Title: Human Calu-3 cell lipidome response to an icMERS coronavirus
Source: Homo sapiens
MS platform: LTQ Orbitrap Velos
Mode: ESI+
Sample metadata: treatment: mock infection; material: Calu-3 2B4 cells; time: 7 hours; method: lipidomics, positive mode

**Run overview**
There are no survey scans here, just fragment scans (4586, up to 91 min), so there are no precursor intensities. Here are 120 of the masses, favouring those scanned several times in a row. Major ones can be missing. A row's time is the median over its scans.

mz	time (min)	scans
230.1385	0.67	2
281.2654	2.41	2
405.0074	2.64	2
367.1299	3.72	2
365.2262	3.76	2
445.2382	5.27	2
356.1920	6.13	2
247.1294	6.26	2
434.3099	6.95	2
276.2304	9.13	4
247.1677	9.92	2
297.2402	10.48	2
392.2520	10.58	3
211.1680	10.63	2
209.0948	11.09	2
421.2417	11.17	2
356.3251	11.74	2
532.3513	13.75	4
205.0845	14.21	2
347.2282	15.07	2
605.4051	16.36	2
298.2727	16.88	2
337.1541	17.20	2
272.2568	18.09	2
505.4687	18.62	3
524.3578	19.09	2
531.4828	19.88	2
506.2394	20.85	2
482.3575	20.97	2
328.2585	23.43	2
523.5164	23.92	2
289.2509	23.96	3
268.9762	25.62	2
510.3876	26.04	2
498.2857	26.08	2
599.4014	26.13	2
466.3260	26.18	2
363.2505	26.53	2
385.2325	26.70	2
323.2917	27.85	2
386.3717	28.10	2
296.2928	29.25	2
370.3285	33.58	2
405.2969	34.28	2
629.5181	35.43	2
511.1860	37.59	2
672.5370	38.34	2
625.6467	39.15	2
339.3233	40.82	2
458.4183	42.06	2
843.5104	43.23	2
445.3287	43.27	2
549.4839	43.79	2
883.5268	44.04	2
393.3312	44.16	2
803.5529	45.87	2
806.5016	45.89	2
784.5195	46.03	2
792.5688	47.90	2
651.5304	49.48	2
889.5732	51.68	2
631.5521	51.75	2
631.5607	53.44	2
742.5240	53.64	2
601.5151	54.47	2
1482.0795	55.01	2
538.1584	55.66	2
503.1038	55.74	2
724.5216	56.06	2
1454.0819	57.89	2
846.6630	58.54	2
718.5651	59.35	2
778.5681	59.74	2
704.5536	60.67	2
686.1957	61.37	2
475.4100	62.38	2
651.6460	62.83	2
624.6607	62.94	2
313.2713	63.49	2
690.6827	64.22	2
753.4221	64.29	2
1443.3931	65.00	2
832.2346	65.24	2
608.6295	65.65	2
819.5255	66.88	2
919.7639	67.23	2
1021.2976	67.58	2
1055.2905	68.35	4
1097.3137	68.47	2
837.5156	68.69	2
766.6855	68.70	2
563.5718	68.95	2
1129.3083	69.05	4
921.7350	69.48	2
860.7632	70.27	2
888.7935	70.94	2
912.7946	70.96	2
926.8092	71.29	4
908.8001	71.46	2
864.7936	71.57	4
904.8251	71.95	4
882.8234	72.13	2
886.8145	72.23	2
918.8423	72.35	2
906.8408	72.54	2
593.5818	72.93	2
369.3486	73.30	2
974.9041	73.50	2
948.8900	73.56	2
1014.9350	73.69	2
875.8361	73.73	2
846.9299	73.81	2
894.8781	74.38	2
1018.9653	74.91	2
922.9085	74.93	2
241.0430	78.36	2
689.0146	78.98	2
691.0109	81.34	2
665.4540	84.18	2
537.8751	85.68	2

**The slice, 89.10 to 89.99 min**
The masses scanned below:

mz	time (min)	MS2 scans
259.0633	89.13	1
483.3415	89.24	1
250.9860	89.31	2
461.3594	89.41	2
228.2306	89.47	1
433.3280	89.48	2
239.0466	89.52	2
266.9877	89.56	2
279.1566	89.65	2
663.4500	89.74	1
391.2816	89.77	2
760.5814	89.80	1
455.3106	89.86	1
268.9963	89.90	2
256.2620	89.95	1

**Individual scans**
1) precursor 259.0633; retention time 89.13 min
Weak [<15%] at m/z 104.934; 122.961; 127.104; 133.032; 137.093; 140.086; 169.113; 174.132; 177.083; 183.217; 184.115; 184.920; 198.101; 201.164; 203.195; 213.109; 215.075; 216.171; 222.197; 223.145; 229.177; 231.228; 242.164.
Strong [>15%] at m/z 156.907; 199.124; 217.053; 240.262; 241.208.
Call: Mass differences fit C2H2O to 217.053, CO2 to 215.075. No confident formula. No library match.

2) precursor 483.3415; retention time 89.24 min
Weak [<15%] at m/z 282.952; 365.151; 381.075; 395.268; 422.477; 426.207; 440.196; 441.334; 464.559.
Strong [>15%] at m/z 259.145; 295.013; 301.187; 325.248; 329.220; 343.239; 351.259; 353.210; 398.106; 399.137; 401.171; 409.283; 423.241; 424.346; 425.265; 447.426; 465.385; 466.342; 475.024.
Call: Best ion formula, uncertain: C29H48NaO4+. A better scan would help confirm this.

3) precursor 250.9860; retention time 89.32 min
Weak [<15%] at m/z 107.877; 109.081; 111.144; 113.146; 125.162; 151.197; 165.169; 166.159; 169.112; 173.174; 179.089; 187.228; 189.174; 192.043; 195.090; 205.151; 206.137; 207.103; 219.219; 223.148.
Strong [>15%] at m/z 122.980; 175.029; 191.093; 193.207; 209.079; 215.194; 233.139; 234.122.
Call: Reads as inorganic or metal-containing ion. A better scan would help confirm this.

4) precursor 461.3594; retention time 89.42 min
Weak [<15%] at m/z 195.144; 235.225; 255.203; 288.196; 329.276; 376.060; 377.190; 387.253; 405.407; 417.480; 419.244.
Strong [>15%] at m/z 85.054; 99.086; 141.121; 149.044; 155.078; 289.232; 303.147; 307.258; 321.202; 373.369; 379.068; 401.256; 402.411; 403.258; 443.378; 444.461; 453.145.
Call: Best ion formula, uncertain: C29H49O4+. A better scan would help confirm this. Some main peaks are unassigned, so the spectrum may be mixed.

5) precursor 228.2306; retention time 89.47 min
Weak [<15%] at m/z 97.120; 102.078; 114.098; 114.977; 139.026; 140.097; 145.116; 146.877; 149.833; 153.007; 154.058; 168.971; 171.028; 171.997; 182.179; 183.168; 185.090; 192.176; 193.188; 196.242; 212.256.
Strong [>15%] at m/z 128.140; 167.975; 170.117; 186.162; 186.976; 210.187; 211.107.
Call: Best ion formula, uncertain: C14H30NO+. Some main peaks are unassigned, so the spectrum may be mixed.

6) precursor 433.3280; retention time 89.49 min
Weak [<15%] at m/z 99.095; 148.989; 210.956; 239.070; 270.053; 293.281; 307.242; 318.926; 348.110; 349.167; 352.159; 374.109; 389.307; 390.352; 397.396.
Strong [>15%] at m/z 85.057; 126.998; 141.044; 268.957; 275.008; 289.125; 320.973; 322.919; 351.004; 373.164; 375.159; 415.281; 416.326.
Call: Best ion formula, uncertain: C27H45O4+. Some main peaks are unassigned, so the spectrum may be mixed.

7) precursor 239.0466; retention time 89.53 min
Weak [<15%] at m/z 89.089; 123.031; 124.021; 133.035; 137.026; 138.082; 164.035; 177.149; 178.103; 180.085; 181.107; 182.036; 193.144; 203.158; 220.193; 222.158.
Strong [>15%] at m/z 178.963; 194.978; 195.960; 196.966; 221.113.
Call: Reads as inorganic or metal-containing ion.

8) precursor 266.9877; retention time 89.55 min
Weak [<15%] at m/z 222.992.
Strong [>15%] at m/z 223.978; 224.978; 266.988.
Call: Reads as inorganic or metal-containing ion.

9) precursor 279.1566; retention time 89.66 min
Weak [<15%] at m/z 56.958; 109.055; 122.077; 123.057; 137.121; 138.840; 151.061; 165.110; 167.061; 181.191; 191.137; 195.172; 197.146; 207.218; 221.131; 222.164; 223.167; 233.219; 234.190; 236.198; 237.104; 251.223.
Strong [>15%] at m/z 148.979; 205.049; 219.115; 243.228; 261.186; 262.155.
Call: Composition C16H23O4+; not identified further. A better scan would help confirm this. Some main peaks are unassigned, so the spectrum may be mixed.

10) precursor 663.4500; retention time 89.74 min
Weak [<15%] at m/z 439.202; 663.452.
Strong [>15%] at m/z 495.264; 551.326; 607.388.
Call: Tentatively Tris(2,4-di-tert-butylphenyl)phosphate, CC(C)(C)c1ccc(OP(=O)(Oc2ccc(C(C)(C)C)cc2C(C)(C)C)Oc2ccc(C(C)(C)C)cc2C(C)(C)C)c(C(C)(C)C)c1 (C42H63O4P, [M+H]+). Class: Organic phosphoric acids and derivatives.
Assigned peaks:
  439.202 C26H32O4P+
  495.264 C30H40O4P+
  551.326 C34H48O4P+
  607.388 C38H56O4P+ (C4H8 lost)
  663.452 C42H64O4P+ (precursor)
Candidates for C42H63O4P [M+H]+, with the chance of each:
  Tris(2,4-di-tert-butylphenyl)phosphate, CC(C)(C)c1ccc(OP(=O)(Oc2ccc(C(C)(C)C)cc2C(C)(C)C)Oc2ccc(C(C)(C)C)cc2C(C)(C)C)c(C(C)(C)C)c1: 0.54
  tris(3,5-ditert-butylphenyl) phosphate, CC(C)(C)c1cc(OP(=O)(Oc2cc(C(C)(C)C)cc(C(C)(C)C)c2)Oc2cc(C(C)(C)C)cc(C(C)(C)C)c2)cc(C(C)(C)C)c1: 0.04
  not listed: 0.42

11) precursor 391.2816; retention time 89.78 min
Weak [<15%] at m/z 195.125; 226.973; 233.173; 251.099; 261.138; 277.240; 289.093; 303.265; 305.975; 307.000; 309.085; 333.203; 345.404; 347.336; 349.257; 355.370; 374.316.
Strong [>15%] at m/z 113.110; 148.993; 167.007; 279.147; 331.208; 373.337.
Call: Composition C24H39O4+; not identified further. A better scan would help confirm this. Some main peaks are unassigned, so the spectrum may be mixed.

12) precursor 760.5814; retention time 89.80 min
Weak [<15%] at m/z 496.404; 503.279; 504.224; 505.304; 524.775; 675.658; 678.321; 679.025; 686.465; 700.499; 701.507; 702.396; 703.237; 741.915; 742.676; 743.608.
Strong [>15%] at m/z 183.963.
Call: Best ion formula, uncertain: C42H83NO8P+.
Assigned peaks:
  183.963 C2H3NO7P+
  700.499 C39H73O8P+•
  701.507 C39H74O8P+ (C3H9N lost)

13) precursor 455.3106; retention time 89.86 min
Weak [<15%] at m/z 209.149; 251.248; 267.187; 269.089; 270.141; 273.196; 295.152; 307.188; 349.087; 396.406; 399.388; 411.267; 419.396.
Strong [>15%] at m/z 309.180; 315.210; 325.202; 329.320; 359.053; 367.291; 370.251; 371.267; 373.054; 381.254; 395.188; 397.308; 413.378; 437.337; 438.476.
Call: Best ion formula, uncertain: C27H44NaO4+. A better scan would help confirm this.

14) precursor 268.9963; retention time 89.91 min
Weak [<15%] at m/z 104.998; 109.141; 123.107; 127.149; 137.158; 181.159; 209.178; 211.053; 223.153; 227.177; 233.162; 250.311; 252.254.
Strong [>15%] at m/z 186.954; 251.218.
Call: Likely salt cluster ion: C6H9O6Na4+. A better scan would help confirm this.

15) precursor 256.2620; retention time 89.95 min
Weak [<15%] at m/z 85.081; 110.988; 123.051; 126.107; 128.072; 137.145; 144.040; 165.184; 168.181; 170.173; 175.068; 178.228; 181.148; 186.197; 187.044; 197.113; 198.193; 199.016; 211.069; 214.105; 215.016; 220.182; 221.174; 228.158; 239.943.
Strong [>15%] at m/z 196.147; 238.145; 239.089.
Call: Best ion formula, uncertain: C16H34NO+. A better scan would help confirm this. Some main peaks are unassigned, so the spectrum may be mixed.

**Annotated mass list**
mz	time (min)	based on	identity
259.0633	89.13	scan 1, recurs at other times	unlabelled (perhaps background, or a peak's tail)
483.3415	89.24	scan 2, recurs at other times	tentatively C29H48NaO4+ (perhaps background, or a peak's tail)
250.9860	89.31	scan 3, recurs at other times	probably an inorganic or metal-containing ion (perhaps background, or a peak's tail)
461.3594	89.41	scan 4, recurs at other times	tentatively C29H49O4+ (the spectrum may be mixed) (perhaps background, or a peak's tail)
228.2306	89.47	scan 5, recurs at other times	tentatively C14H30NO+ (the spectrum may be mixed) (perhaps background, or a peak's tail)
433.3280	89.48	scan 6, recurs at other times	tentatively C27H45O4+ (the spectrum may be mixed) (perhaps background, or a peak's tail)
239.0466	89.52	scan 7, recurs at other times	probably an inorganic or metal-containing ion (perhaps background, or a peak's tail)
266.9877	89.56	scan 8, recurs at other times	probably an inorganic or metal-containing ion (perhaps background, or a peak's tail)
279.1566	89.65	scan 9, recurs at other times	probably C16H23O4+ (the spectrum may be mixed) (perhaps background, or a peak's tail)
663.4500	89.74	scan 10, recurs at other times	tentatively Tris(2,4-di-tert-butylphenyl)phosphate, C42H63O4P [M+H]+, usually a lab contaminant (perhaps background, or a peak's tail)
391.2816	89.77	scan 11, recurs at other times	probably C24H39O4+ (the spectrum may be mixed) (perhaps background, or a peak's tail)
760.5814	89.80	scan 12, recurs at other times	tentatively C42H83NO8P+ (perhaps background, or a peak's tail)
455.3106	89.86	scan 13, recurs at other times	tentatively C27H44NaO4+ (perhaps background, or a peak's tail)
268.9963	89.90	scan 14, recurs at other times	probably a salt cluster ion (perhaps background, or a peak's tail)
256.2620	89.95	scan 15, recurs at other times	tentatively C16H34NO+ (the spectrum may be mixed) (perhaps background, or a peak's tail)